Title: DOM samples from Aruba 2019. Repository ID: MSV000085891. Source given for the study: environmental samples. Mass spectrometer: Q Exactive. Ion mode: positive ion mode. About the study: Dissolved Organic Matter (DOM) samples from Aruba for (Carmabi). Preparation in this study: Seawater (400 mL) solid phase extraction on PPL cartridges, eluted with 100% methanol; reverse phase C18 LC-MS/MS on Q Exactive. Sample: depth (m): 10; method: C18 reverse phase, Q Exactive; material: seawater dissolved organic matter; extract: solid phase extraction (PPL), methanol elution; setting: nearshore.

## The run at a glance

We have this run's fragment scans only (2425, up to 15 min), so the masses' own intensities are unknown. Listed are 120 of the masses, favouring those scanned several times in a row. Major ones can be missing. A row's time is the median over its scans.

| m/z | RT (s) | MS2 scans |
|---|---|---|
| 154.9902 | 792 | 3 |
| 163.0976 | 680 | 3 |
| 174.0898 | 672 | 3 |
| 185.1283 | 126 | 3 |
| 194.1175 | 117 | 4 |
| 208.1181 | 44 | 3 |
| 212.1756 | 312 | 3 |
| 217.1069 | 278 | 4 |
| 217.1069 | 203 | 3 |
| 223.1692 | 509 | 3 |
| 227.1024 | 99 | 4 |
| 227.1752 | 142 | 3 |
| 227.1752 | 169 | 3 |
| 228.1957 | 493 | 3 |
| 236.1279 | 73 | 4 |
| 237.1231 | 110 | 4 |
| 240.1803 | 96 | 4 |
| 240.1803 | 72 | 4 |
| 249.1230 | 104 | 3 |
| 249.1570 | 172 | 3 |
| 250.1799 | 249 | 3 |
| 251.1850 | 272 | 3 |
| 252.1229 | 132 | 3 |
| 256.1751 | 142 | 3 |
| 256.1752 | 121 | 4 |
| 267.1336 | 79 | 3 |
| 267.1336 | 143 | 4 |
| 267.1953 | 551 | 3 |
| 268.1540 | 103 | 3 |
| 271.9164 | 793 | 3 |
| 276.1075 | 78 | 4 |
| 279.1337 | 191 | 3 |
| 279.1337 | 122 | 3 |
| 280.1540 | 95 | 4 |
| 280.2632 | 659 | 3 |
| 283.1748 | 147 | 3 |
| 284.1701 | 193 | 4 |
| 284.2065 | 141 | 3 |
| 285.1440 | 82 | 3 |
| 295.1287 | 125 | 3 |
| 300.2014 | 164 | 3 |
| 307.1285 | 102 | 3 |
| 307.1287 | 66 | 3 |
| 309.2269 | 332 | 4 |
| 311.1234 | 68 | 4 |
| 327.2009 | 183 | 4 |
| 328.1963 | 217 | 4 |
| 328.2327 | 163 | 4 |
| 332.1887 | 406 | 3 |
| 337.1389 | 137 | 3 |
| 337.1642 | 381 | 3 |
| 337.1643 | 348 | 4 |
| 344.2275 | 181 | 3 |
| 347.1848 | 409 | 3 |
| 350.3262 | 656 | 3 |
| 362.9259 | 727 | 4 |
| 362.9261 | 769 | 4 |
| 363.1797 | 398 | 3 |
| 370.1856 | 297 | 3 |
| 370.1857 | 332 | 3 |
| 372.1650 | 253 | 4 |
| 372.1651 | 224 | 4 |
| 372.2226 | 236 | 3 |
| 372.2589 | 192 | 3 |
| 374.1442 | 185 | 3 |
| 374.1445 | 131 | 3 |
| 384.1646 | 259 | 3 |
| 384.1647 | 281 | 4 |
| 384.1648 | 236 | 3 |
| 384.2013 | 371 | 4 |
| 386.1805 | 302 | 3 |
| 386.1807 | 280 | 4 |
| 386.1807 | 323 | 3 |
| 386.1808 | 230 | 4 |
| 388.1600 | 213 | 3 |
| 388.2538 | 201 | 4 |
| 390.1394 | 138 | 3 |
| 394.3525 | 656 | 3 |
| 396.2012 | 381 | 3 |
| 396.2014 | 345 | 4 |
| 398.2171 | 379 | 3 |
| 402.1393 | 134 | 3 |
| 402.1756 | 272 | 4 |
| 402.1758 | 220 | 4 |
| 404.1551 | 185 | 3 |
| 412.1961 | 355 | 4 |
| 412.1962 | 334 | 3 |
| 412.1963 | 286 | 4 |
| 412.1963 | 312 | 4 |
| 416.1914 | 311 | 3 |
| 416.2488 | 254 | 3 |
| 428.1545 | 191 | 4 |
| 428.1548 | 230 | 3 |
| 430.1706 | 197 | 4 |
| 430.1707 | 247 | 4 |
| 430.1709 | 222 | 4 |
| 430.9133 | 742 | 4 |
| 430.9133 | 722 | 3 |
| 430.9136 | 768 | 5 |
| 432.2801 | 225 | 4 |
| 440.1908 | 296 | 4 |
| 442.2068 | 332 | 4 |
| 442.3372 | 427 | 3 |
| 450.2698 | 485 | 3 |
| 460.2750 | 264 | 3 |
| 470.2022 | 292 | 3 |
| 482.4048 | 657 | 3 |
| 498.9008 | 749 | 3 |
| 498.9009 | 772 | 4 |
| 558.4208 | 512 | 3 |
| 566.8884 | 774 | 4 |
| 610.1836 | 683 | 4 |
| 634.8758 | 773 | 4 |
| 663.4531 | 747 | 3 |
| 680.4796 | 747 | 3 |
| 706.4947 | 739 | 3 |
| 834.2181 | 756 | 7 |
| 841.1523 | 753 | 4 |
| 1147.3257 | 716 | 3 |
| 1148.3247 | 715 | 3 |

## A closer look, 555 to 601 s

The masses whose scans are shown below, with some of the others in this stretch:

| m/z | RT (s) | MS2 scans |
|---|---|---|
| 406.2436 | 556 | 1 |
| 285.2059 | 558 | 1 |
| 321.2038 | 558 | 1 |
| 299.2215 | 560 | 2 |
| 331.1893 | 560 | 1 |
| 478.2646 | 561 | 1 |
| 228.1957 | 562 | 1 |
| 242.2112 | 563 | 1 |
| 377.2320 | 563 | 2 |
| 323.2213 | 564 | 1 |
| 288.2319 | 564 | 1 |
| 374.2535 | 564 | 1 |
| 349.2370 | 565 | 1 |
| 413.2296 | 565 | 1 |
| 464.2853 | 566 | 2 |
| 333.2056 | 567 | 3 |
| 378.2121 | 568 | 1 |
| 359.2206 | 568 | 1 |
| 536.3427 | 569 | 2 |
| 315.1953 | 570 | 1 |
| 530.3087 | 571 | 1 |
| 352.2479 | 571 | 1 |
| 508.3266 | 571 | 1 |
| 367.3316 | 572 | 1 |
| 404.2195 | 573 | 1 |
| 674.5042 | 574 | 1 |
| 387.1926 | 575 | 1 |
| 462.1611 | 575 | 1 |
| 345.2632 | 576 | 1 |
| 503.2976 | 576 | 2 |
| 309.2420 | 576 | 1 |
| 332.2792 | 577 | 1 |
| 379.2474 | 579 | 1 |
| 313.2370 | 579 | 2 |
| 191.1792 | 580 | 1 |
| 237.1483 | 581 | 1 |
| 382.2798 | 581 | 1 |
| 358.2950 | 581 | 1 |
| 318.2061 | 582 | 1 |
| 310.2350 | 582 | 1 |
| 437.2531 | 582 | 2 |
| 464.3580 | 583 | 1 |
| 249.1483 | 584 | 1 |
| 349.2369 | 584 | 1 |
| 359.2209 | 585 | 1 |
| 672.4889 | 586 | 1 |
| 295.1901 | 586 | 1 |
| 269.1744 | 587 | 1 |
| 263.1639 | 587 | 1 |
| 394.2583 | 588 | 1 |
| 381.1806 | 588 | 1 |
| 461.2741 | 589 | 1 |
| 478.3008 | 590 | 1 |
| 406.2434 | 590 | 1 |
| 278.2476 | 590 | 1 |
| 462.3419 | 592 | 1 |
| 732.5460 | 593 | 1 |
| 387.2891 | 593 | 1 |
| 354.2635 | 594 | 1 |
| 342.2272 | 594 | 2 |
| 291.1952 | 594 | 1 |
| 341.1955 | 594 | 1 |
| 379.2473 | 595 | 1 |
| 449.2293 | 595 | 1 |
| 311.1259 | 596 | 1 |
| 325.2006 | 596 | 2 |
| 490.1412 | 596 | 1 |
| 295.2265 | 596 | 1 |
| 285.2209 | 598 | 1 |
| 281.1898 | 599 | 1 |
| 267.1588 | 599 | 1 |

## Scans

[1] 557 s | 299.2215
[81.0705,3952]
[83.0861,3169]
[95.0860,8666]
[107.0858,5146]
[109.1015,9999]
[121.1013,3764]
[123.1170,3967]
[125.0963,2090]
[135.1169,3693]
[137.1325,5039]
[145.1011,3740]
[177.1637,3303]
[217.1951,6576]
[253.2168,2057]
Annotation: Likely formula C17H30O4 ([M+H]+, ion C17H31O4+).
Annotated peaks:
  253.2168 = C16H29O2+ (CH2O2 lost)
  217.1951 = C16H25+
  177.1637 = C13H21+
  145.1011 = C11H13+
  137.1325 = C10H17+
  135.1169 = C10H15+
  125.0963 = C8H13O+
  123.1170 = C9H15+
  121.1013 = C9H13+
  109.1015 = C8H13+
  107.0858 = C8H11+
  95.0860 = C7H11+
  83.0861 = C6H11+
  81.0705 = C6H9+

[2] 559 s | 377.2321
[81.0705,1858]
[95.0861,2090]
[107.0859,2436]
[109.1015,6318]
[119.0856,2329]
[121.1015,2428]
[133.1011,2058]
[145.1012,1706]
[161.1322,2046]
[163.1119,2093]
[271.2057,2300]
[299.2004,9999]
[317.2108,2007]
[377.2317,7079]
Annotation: Likely formula C22H32O5 ([M+H]+, ion C22H33O5+).
Annotated peaks:
  377.2317 = C22H33O5+ (precursor)
  317.2108 = C20H29O3+ (C2H4O2 lost)
  299.2004 = C20H27O2+ (C2H6O3 lost)
  271.2057 = C19H27O+
  163.1119 = C11H15O+
  161.1322 = C12H17+
  145.1012 = C11H13+
  133.1011 = C10H13+
  121.1015 = C9H13+
  119.0856 = C9H11+
  109.1015 = C8H13+
  107.0859 = C8H11+
  95.0861 = C7H11+
  81.0705 = C6H9+

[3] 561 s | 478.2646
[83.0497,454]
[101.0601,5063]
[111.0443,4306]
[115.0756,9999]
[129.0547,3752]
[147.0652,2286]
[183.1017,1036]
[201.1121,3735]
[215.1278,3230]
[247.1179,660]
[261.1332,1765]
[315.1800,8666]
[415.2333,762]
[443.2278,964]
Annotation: Likely formula C22H36O10 ([M+NH4]+, ion C22H40NO10+). Likely class: Carboxylic acids and derivatives.
Annotated peaks:
  443.2278 = C22H35O9+ (H2O + NH3 lost)
  415.2333 = C21H35O8+ (CH5NO2 lost)
  315.1800 = C16H27O6+
  261.1332 = C12H21O6+
  247.1179 = C11H19O6+
  215.1278 = C11H19O4+
  201.1121 = C10H17O4+
  183.1017 = C10H15O3+
  147.0652 = C6H11O4+
  129.0547 = C6H9O3+
  115.0756 = C6H11O2+
  111.0443 = C6H7O2+
  101.0601 = C5H9O2+
  83.0497 = C5H7O+

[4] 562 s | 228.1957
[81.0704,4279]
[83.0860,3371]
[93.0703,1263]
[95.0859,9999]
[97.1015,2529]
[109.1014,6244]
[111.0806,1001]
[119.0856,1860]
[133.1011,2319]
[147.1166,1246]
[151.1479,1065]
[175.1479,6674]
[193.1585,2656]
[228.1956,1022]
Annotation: Composition C13H26NO2+; not identified further. Likely class: Fatty Acyls.
Annotated peaks:
  228.1956 = C13H26NO2+ (precursor)
  193.1585 = C13H21O+ (H2O + NH3 lost)
  175.1479 = C13H19+ (2 H2O + NH3 lost)
  151.1479 = C11H19+ (C2H7NO2 lost)
  147.1166 = C11H15+
  133.1011 = C10H13+
  119.0856 = C9H11+
  111.0806 = C7H11O+
  109.1014 = C8H13+
  97.1015 = C7H13+
  95.0859 = C7H11+
  93.0703 = C7H9+
  83.0860 = C6H11+
  81.0704 = C6H9+

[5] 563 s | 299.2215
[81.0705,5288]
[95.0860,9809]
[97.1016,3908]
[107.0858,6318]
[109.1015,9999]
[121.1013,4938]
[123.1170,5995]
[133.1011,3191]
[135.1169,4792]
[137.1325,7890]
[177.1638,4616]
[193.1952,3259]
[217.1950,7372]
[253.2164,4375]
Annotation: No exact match. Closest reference: Brassylic acid, O=C(O)CCCCCCCCCCCC(=O)O ([M+H]+ 245.1747), shifted by +54.0470 (+C4H6). That gives C17H30O4 ([M+H]+). The formula is firmer than the structure.
Annotated peaks:
  253.2164 = C16H29O2+ (CH2O2 lost)
  217.1950 = C16H25+
  177.1638 = C13H21+
  137.1325 = C10H17+
  135.1169 = C10H15+
  133.1011 = C10H13+
  123.1170 = C9H15+
  121.1013 = C9H13+
  109.1015 = C8H13+
  107.0858 = C8H11+
  97.1016 = C7H13+
  95.0860 = C7H11+
  81.0705 = C6H9+

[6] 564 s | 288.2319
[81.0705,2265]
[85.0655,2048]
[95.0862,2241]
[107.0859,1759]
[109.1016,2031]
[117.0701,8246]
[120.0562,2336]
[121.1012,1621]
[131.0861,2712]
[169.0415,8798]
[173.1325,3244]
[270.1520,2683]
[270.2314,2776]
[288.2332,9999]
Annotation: Tentative composition C19H30NO+.
Annotated peaks:
  288.2332 = C19H30NO+ (precursor)
  173.1325 = C13H17+
  131.0861 = C10H11+
  121.1012 = C9H13+
  120.0562 = C8H8O+•
  117.0701 = C9H9+
  109.1016 = C8H13+
  107.0859 = C8H11+
  95.0862 = C7H11+
  85.0655 = C5H9O+
  81.0705 = C6H9+

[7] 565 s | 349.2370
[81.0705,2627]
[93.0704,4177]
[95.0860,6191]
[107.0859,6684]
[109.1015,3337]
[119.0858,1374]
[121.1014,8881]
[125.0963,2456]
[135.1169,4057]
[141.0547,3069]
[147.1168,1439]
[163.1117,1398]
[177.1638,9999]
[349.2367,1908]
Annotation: Composition C21H33O4+; not identified further.
Annotated peaks:
  349.2367 = C21H33O4+ (precursor)
  177.1638 = C13H21+
  163.1117 = C11H15O+
  147.1168 = C11H15+
  141.0547 = C7H9O3+
  135.1169 = C10H15+
  125.0963 = C8H13O+
  121.1014 = C9H13+
  119.0858 = C9H11+
  109.1015 = C8H13+
  107.0859 = C8H11+
  95.0860 = C7H11+
  93.0704 = C7H9+
  81.0705 = C6H9+

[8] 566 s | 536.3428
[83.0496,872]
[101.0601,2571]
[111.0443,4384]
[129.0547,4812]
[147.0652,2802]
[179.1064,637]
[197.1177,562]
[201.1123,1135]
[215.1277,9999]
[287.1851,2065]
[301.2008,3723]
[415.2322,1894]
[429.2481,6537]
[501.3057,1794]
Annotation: Likely formula C26H46O10 ([M+NH4]+, ion C26H50NO10+).
Annotated peaks:
  501.3057 = C26H45O9+ (H2O + NH3 lost)
  301.2008 = C16H29O5+
  287.1851 = C15H27O5+
  215.1277 = C11H19O4+
  201.1123 = C10H17O4+
  197.1177 = C11H17O3+
  179.1064 = C11H15O2+
  147.0652 = C6H11O4+
  129.0547 = C6H9O3+
  111.0443 = C6H7O2+
  101.0601 = C5H9O2+
  83.0496 = C5H7O+

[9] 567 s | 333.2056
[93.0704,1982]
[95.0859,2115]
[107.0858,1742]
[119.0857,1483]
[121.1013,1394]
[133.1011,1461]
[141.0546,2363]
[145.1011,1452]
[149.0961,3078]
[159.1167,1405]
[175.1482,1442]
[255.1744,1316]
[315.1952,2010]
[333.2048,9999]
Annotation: Composition C20H29O4+; not identified further.
Annotated peaks:
  333.2048 = C20H29O4+ (precursor)
  315.1952 = C20H27O3+ (H2O lost)
  255.1744 = C18H23O+ (C2H6O3 lost)
  175.1482 = C13H19+
  159.1167 = C12H15+
  149.0961 = C10H13O+
  145.1011 = C11H13+
  141.0546 = C7H9O3+
  133.1011 = C10H13+
  121.1013 = C9H13+
  119.0857 = C9H11+
  107.0858 = C8H11+
  95.0859 = C7H11+
  93.0704 = C7H9+

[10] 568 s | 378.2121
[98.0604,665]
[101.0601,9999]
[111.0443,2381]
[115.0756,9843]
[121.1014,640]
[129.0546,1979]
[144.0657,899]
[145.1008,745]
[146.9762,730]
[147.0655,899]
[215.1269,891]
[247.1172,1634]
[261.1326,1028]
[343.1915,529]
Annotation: Tentative composition C17H32NO8+.
Annotated peaks:
  261.1326 = C12H21O6+
  247.1172 = C11H19O6+
  147.0655 = C6H11O4+
  145.1008 = C11H13+
  144.0657 = C6H10NO3+
  129.0546 = C6H9O3+
  121.1014 = C9H13+
  115.0756 = C6H11O2+
  111.0443 = C6H7O2+
  101.0601 = C5H9O2+
  98.0604 = C5H8NO+

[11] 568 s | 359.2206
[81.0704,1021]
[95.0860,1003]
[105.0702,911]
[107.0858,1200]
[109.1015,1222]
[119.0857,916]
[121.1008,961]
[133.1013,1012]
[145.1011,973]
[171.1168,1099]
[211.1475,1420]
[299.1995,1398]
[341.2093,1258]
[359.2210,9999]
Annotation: Composition C22H31O4+; not identified further.
Annotated peaks:
  359.2210 = C22H31O4+ (precursor)
  211.1475 = C16H19+
  171.1168 = C13H15+
  145.1011 = C11H13+
  133.1013 = C10H13+
  121.1008 = C9H13+
  119.0857 = C9H11+
  109.1015 = C8H13+
  107.0858 = C8H11+
  105.0702 = C8H9+
  95.0860 = C7H11+
  81.0704 = C6H9+
Structure candidates for C22H30O4 [M+H]+, most likely first:
  Canrenoic acid, CC12CCC(=O)C=C1C=CC1C2CCC2(C)C1CCC2(O)CCC(=O)O 16%
  something else 84%

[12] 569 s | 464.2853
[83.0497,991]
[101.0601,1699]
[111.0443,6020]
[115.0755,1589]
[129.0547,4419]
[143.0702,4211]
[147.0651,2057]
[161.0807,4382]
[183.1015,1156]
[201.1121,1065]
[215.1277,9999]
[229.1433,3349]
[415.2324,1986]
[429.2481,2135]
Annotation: Likely formula C22H38O9 ([M+NH4]+, ion C22H42NO9+).
Annotated peaks:
  429.2481 = C22H37O8+ (H2O + NH3 lost)
  415.2324 = C21H35O8+
  229.1433 = C12H21O4+
  215.1277 = C11H19O4+
  201.1121 = C10H17O4+
  183.1015 = C10H15O3+
  161.0807 = C7H13O4+
  147.0651 = C6H11O4+
  143.0702 = C7H11O3+
  129.0547 = C6H9O3+
  115.0755 = C6H11O2+
  111.0443 = C6H7O2+
  101.0601 = C5H9O2+
  83.0497 = C5H7O+

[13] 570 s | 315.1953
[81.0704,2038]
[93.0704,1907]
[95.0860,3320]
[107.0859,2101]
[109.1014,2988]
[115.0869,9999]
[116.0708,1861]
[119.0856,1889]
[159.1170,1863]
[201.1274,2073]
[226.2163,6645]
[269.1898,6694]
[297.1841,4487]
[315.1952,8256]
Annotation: Composition C20H27O3+; not identified further.
Annotated peaks:
  315.1952 = C20H27O3+ (precursor)
  269.1898 = C19H25O+ (CH2O2 lost)
  201.1274 = C14H17O+
  159.1170 = C12H15+
  119.0856 = C9H11+
  109.1014 = C8H13+
  107.0859 = C8H11+
  95.0860 = C7H11+
  93.0704 = C7H9+
  81.0704 = C6H9+
Structure candidates, most likely first:
  4-Oxoretinoic acid, CC(C=CC1=C(C)C(=O)CCC1(C)C)=CC=CC(C)=CC(=O)O as [M+H]+ 16%
  CC(C)(O)c1ccc2c(c1)C(O)CC1C(C)(C(=O)O)CCCC21C as [M+H-H2O]+ 8%
  CC1CC(O)C2(C)C(C(=O)O)=CCCC2C1(C)CCc1ccoc1 as [M+H-H2O]+ 3%
  something else 73%

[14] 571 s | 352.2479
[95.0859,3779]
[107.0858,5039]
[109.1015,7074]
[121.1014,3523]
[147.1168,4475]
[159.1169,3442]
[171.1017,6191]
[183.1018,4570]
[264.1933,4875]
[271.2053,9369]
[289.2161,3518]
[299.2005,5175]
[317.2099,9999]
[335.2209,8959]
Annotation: Likely formula C20H30O4 ([M+NH4]+, ion C20H34NO4+).
Annotated peaks:
  299.2005 = C20H27O2+ (2 H2O + NH3 lost)
  289.2161 = C19H29O2+ (CH5NO2 lost)
  271.2053 = C19H27O+
  183.1018 = C10H15O3+
  171.1017 = C9H15O3+
  159.1169 = C12H15+
  147.1168 = C11H15+
  121.1014 = C9H13+
  109.1015 = C8H13+
  107.0858 = C8H11+
  95.0859 = C7H11+

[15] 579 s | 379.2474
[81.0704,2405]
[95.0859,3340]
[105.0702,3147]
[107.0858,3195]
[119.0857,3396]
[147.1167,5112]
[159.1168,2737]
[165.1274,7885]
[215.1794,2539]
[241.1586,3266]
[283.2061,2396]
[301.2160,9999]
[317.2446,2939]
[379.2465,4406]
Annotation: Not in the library, but it fragments like Guanacastepene E (CC(=O)OC1C(=O)C2C3OCC4=C3C(C)(CCC4O)CCC2(C)C1C(C)C) offset by +2.0157 = +H2. So [M+H]+ of C22H34O5. The formula is firmer than the structure.
Annotated peaks:
  379.2465 = C22H35O5+ (precursor)
  301.2160 = C20H29O2+ (C2H6O3 lost)
  283.2061 = C20H27O+
  165.1274 = C11H17O+
  159.1168 = C12H15+
  147.1167 = C11H15+
  119.0857 = C9H11+
  107.0858 = C8H11+
  105.0702 = C8H9+
  95.0859 = C7H11+
  81.0704 = C6H9+

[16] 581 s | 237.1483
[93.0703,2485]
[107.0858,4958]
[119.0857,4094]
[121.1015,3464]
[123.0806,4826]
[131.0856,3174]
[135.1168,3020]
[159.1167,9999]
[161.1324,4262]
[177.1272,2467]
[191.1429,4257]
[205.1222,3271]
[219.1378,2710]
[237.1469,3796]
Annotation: Likely formula C14H20O3 ([M+H]+, ion C14H21O3+).
Annotated peaks:
  237.1469 = C14H21O3+ (precursor)
  219.1378 = C14H19O2+ (H2O lost)
  205.1222 = C13H17O2+ (CH4O lost)
  191.1429 = C13H19O+ (CH2O2 lost)
  177.1272 = C12H17O+ (C2H4O2 lost)
  161.1324 = C12H17+ (C2H4O3 lost)
  159.1167 = C12H15+ (C2H6O3 lost)
  135.1168 = C10H15+
  131.0856 = C10H11+
  123.0806 = C8H11O+
  121.1015 = C9H13+
  119.0857 = C9H11+
  107.0858 = C8H11+
  93.0703 = C7H9+

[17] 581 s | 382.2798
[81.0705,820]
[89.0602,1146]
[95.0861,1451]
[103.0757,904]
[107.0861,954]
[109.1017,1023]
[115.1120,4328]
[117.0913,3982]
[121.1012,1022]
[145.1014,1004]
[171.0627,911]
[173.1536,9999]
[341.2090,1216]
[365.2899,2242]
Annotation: Formula candidates: C18H40NO7+, score 0.73. Top candidate: [M+NH4]+ of C18H36O7. Under C18H40NO7+: assigned product ions: 173.1536 C10H21O2+, 145.1014 C11H13+, 121.1012 C9H13+, 117.0913 C6H13O2+, 115.1120 C7H15O+, 109.1017 C8H13+, 107.0861 C8H11+, 103.0757 C5H11O2+, 95.0861 C7H11+, 89.0602 C4H9O2+, 81.0705 C6H9+. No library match.

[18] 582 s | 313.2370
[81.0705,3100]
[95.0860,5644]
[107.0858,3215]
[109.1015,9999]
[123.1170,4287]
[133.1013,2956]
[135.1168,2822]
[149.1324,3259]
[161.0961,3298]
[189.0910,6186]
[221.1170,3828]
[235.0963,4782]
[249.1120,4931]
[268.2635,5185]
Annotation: Composition C18H33O4+; not identified further.
Annotated peaks:
  161.0961 = C11H13O+
  149.1324 = C11H17+
  135.1168 = C10H15+
  133.1013 = C10H13+
  123.1170 = C9H15+
  109.1015 = C8H13+
  107.0858 = C8H11+
  95.0860 = C7H11+
  81.0705 = C6H9+

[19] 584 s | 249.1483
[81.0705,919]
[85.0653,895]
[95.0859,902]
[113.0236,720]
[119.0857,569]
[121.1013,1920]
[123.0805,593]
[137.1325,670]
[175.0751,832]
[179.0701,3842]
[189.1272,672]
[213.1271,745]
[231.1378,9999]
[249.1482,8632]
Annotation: Likely formula C15H20O3 ([M+H]+, ion C15H21O3+).
Annotated peaks:
  249.1482 = C15H21O3+ (precursor)
  231.1378 = C15H19O2+ (H2O lost)
  213.1271 = C15H17O+ (2 H2O lost)
  189.1272 = C13H17O+ (C2H4O2 lost)
  179.0701 = C10H11O3+ (C5H10 lost)
  175.0751 = C11H11O2+ (C4H10O lost)
  137.1325 = C10H17+
  123.0805 = C8H11O+
  121.1013 = C9H13+
  119.0857 = C9H11+
  113.0236 = C5H5O3+
  95.0859 = C7H11+
  85.0653 = C5H9O+
  81.0705 = C6H9+

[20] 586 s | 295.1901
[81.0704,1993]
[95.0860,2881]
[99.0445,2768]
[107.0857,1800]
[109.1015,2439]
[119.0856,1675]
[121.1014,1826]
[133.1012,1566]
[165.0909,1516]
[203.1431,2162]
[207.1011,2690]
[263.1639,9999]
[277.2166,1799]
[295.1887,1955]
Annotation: Likely formula C17H26O4 ([M+H]+, ion C17H27O4+).
Annotated peaks:
  295.1887 = C17H27O4+ (precursor)
  263.1639 = C16H23O3+ (CH4O lost)
  207.1011 = C12H15O3+ (C5H12O lost)
  203.1431 = C14H19O+ (C3H8O3 lost)
  165.0909 = C10H13O2+
  133.1012 = C10H13+
  121.1014 = C9H13+
  119.0856 = C9H11+
  109.1015 = C8H13+
  107.0857 = C8H11+
  99.0445 = C5H7O2+
  95.0860 = C7H11+
  81.0704 = C6H9+

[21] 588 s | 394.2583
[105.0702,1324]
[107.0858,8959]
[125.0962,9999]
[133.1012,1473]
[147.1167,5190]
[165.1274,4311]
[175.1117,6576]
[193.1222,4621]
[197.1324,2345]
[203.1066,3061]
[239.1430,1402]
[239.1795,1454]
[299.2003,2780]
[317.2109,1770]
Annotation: Likely formula C22H32O5 ([M+NH4]+, ion C22H36NO5+).
Annotated peaks:
  317.2109 = C20H29O3+ (C2H7NO2 lost)
  299.2003 = C20H27O2+
  203.1066 = C13H15O2+
  197.1324 = C15H17+
  193.1222 = C12H17O2+
  175.1117 = C12H15O+
  165.1274 = C11H17O+
  147.1167 = C11H15+
  133.1012 = C10H13+
  125.0962 = C8H13O+
  107.0858 = C8H11+
  105.0702 = C8H9+

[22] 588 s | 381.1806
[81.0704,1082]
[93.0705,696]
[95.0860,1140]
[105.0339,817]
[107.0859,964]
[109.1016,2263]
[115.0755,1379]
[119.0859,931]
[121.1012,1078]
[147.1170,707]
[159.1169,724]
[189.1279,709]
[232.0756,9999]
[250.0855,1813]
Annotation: Likely formula C22H21NO4 ([M+NH4]+, ion C22H25N2O4+). Likely class: Benzene and substituted derivatives.
Annotated peaks:
  250.0855 = C16H12NO2+
  232.0756 = C16H10NO+
  189.1279 = C13H17O+
  159.1169 = C12H15+
  147.1170 = C11H15+
  121.1012 = C9H13+
  119.0859 = C9H11+
  115.0755 = C6H11O2+
  109.1016 = C8H13+
  107.0859 = C8H11+
  105.0339 = C7H5O+
  95.0860 = C7H11+
  93.0705 = C7H9+
  81.0704 = C6H9+
Structure candidates for C22H21NO4 [M+NH4]+, most likely first:
  CCC(COC(=O)C(C#N)=C(c1ccccc1)c1ccccc1)CC(=O)O 13%
  4-acetyloxybutyl 2-cyano-3,3-diphenylprop-2-enoate, CC(=O)OCCCCOC(=O)C(C#N)=C(c1ccccc1)c1ccccc1 6%
  something else 81%

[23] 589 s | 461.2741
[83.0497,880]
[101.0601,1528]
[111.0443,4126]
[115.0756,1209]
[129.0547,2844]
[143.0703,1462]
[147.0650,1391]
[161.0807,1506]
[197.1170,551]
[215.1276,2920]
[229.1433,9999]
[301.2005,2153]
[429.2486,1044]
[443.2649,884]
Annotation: Likely formula C23H40O9 ([M+H]+, ion C23H41O9+).
Annotated peaks:
  443.2649 = C23H39O8+ (H2O lost)
  429.2486 = C22H37O8+ (CH4O lost)
  301.2005 = C16H29O5+
  229.1433 = C12H21O4+
  215.1276 = C11H19O4+
  197.1170 = C11H17O3+
  161.0807 = C7H13O4+
  147.0650 = C6H11O4+
  143.0703 = C7H11O3+
  129.0547 = C6H9O3+
  115.0756 = C6H11O2+
  111.0443 = C6H7O2+
  101.0601 = C5H9O2+
  83.0497 = C5H7O+

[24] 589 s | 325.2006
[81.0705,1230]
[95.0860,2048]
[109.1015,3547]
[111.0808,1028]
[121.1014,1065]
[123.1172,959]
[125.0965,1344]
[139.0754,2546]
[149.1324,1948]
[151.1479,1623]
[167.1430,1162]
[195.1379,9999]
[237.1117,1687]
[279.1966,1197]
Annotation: Composition C18H29O5+; not identified further.
Annotated peaks:
  279.1966 = C17H27O3+ (CH2O2 lost)
  237.1117 = C13H17O4+ (C5H12O lost)
  195.1379 = C12H19O2+
  167.1430 = C11H19O+
  151.1479 = C11H19+
  149.1324 = C11H17+
  139.0754 = C8H11O2+
  125.0965 = C8H13O+
  123.1172 = C9H15+
  121.1014 = C9H13+
  111.0808 = C7H11O+
  109.1015 = C8H13+
  95.0860 = C7H11+
  81.0705 = C6H9+

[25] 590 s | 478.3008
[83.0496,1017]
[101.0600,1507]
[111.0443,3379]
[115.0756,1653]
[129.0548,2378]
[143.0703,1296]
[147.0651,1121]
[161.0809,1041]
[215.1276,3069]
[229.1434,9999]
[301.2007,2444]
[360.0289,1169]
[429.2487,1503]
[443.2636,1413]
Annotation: Comes out with scan 23, and together they fit one molecule, C23H40O9, as [M+H]+ there and [M+NH4]+ here. That would make the ion C23H44NO9+.
Annotated peaks:
  443.2636 = C23H39O8+ (H2O + NH3 lost)
  429.2487 = C22H37O8+
  301.2007 = C16H29O5+
  229.1434 = C12H21O4+
  215.1276 = C11H19O4+
  161.0809 = C7H13O4+
  147.0651 = C6H11O4+
  143.0703 = C7H11O3+
  129.0548 = C6H9O3+
  115.0756 = C6H11O2+
  111.0443 = C6H7O2+
  101.0600 = C5H9O2+
  83.0496 = C5H7O+

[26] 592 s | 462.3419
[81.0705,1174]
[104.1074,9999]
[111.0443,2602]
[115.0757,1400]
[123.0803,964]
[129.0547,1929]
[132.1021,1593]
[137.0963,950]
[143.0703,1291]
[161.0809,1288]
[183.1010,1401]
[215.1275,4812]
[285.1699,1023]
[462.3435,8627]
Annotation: Formula candidates: C24H48NO7+, score 0.69. Under C24H48NO7+: peaks explained: 215.1275 C11H19O4+, 183.1010 C10H15O3+, 161.0809 C7H13O4+, 143.0703 C7H11O3+, 137.0963 C9H13O+, 129.0547 C6H9O3+, 123.0803 C8H11O+, 115.0757 C6H11O2+, 111.0443 C6H7O2+, 81.0705 C6H9+. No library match.

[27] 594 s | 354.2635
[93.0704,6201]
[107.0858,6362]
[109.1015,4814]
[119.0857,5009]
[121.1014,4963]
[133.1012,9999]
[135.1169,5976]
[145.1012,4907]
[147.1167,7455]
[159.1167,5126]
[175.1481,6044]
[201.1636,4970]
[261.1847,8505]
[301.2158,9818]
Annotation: Likely formula C20H32O4 ([M+NH4]+, ion C20H36NO4+).
Annotated peaks:
  301.2158 = C20H29O2+ (2 H2O + NH3 lost)
  261.1847 = C17H25O2+
  175.1481 = C13H19+
  159.1167 = C12H15+
  147.1167 = C11H15+
  145.1012 = C11H13+
  135.1169 = C10H15+
  133.1012 = C10H13+
  121.1014 = C9H13+
  119.0857 = C9H11+
  109.1015 = C8H13+
  107.0858 = C8H11+
  93.0704 = C7H9+

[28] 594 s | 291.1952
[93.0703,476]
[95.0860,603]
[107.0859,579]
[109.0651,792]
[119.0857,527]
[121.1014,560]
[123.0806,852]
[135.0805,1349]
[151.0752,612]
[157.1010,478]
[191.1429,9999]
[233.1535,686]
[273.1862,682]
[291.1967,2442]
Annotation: Composition C18H27O3+; not identified further.
Annotated peaks:
  291.1967 = C18H27O3+ (precursor)
  233.1535 = C15H21O2+ (C3H6O lost)
  191.1429 = C13H19O+
  157.1010 = C12H13+
  151.0752 = C9H11O2+
  135.0805 = C9H11O+
  123.0806 = C8H11O+
  121.1014 = C9H13+
  119.0857 = C9H11+
  109.0651 = C7H9O+
  107.0859 = C8H11+
  95.0860 = C7H11+
  93.0703 = C7H9+

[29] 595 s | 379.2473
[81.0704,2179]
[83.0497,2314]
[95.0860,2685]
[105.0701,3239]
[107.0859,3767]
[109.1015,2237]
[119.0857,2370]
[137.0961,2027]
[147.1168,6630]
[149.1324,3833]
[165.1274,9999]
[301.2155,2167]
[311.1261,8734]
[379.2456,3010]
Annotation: Likely formula C22H34O5 ([M+H]+, ion C22H35O5+).
Annotated peaks:
  379.2456 = C22H35O5+ (precursor)
  301.2155 = C20H29O2+ (C2H6O3 lost)
  165.1274 = C11H17O+
  149.1324 = C11H17+
  147.1168 = C11H15+
  137.0961 = C9H13O+
  119.0857 = C9H11+
  109.1015 = C8H13+
  107.0859 = C8H11+
  105.0701 = C8H9+
  95.0860 = C7H11+
  83.0497 = C5H7O+
  81.0704 = C6H9+

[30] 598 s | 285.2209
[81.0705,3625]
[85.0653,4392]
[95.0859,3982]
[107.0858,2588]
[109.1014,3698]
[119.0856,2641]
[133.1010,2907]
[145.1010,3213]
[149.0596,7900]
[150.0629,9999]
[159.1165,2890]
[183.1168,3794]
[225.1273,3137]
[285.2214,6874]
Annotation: Composition C20H29O+; not identified further.
Annotated peaks:
  285.2214 = C20H29O+ (precursor)
  183.1168 = C14H15+
  159.1165 = C12H15+
  145.1010 = C11H13+
  133.1010 = C10H13+
  119.0856 = C9H11+
  109.1014 = C8H13+
  107.0858 = C8H11+
  95.0859 = C7H11+
  85.0653 = C5H9O+
  81.0705 = C6H9+

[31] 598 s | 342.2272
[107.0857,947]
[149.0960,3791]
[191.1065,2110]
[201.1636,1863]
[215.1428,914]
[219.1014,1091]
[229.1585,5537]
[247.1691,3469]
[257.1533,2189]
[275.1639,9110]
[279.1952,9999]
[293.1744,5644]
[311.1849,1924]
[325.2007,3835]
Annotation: Likely formula C18H28O5 ([M+NH4]+, ion C18H32NO5+).
Annotated peaks:
  325.2007 = C18H29O5+ (NH3 lost)
  311.1849 = C17H27O5+ (CH5N lost)
  293.1744 = C17H25O4+
  279.1952 = C17H27O3+ (CH5NO2 lost)
  275.1639 = C17H23O3+
  257.1533 = C17H21O2+
  247.1691 = C16H23O2+
  229.1585 = C16H21O+
  215.1428 = C15H19O+
  201.1636 = C15H21+
  149.0960 = C10H13O+
  107.0857 = C8H11+

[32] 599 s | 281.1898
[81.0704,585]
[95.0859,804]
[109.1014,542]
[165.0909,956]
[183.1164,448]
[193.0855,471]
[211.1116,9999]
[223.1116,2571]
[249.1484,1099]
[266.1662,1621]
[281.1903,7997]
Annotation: Composition C20H25O+; not identified further.
Annotated peaks:
  281.1903 = C20H25O+ (precursor)
  266.1662 = C19H22O+•
  223.1116 = C16H15O+ (C4H10 lost)
  211.1116 = C15H15O+ (C5H10 lost)
  183.1164 = C14H15+ (C6H10O lost)
  109.1014 = C8H13+
  95.0859 = C7H11+
  81.0704 = C6H9+

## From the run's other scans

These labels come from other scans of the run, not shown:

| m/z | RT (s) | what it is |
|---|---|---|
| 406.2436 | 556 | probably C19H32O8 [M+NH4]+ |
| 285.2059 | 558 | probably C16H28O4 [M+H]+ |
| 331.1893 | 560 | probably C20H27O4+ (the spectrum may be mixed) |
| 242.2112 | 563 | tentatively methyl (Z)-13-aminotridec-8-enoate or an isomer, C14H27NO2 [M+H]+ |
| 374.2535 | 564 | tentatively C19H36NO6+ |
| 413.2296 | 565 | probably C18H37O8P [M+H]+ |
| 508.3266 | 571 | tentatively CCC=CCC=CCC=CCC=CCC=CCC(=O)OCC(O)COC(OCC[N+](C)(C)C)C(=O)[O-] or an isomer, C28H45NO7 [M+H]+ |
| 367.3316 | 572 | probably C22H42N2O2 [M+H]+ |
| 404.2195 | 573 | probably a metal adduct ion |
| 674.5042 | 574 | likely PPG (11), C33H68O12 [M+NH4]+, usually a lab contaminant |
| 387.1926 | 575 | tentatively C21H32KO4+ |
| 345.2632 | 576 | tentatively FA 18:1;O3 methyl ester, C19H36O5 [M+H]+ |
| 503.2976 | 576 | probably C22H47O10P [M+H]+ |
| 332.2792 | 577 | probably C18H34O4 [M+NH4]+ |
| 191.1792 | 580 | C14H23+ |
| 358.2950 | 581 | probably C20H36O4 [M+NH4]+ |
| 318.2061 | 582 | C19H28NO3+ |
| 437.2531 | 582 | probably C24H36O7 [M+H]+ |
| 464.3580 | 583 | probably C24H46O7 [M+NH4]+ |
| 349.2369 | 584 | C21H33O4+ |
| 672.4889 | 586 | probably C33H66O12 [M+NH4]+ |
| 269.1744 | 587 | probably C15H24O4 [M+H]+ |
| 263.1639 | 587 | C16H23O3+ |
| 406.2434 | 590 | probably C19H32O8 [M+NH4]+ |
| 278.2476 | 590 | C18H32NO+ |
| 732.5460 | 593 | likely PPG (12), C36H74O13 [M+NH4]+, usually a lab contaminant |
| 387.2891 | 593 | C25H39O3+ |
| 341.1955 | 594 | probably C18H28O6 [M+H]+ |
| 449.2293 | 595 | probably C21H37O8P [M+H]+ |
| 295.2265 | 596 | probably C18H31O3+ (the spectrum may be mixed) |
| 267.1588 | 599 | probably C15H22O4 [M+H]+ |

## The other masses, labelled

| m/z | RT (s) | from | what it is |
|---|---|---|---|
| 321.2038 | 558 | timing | probably [M+Na]+ of the molecule that gives 299.2215 (C17H30O4) |
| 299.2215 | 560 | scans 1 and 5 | probably C17H30O4 [M+H]+ |
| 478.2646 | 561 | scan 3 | probably C22H36O10 [M+NH4]+ |
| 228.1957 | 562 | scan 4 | C13H26NO2+ |
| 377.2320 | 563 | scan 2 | probably C22H32O5 [M+H]+ |
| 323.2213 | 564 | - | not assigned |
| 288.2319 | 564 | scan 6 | tentatively C19H30NO+ |
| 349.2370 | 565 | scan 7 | C21H33O4+ |
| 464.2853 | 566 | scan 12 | probably C22H38O9 [M+NH4]+ |
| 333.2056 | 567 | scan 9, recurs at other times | C20H29O4+ (perhaps background, or a peak's tail) |
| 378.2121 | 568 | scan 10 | tentatively C17H32NO8+ |
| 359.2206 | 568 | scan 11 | C22H31O4+ |
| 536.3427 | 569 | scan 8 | probably C26H46O10 [M+NH4]+ |
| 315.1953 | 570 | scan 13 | C20H27O3+ |
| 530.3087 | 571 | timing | probably [M+Na]+ of the molecule that gives 508.3266 (C28H45NO7) |
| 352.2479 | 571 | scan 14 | probably C20H30O4 [M+NH4]+ |
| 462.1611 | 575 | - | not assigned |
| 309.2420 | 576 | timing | probably [M+H-2H2O]+ of the molecule that gives 345.2632 (tentatively FA 18:1;O3 methyl ester) |
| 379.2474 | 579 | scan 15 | probably C22H34O5 [M+H]+ |
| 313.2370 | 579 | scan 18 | C18H33O4+ |
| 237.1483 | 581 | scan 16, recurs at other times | probably C14H20O3 [M+H]+ (perhaps background, or a peak's tail) |
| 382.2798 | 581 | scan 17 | not assigned |
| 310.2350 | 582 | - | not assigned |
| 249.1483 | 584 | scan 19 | probably C15H20O3 [M+H]+ |
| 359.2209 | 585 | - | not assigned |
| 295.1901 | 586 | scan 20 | probably C17H26O4 [M+H]+ |
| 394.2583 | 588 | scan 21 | probably C22H32O5 [M+NH4]+ |
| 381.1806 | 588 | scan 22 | probably C22H21NO4 [M+NH4]+ |
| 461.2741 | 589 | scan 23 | probably C23H40O9 [M+H]+ |
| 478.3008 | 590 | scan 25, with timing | probably [M+NH4]+ of the molecule that gives 461.2741 (C23H40O9) |
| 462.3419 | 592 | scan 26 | not assigned |
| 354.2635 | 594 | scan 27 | probably C20H32O4 [M+NH4]+ |
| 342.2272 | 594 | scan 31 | probably C18H28O5 [M+NH4]+ |
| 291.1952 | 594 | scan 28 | C18H27O3+ |
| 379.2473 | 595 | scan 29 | probably C22H34O5 [M+H]+ |
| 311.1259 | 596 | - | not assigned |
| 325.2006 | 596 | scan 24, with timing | probably [M+H]+ of the molecule that gives 342.2272 (C18H28O5) |
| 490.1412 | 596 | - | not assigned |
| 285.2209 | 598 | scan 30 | C20H29O+ |
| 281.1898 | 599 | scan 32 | C20H25O+ |

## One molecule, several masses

- At 560 s, 2 masses probably come from one molecule, C17H30O4: 299.2215 [M+H]+ and 321.2038 [M+Na]+.
- At 571 s, 2 masses probably come from one molecule, tentatively CCC=CCC=CCC=CCC=CCC=CCC(=O)OCC(O)COC(OCC[N+](C)(C)C)C(=O)[O-] or an isomer (C28H45NO7): 508.3266 [M+H]+ and 530.3087 [M+Na]+.
- At 576 s, 2 masses probably come from one molecule, tentatively FA 18:1;O3 methyl ester (C19H36O5): 345.2632 [M+H]+ and 309.2420 [M+H-2H2O]+.
- At 589 s, 2 masses probably come from one molecule, C23H40O9: 461.2741 [M+H]+ and 478.3008 [M+NH4]+.
- At 594 s, 2 masses probably come from one molecule, C18H28O5: 342.2272 [M+NH4]+ and 325.2006 [M+H]+.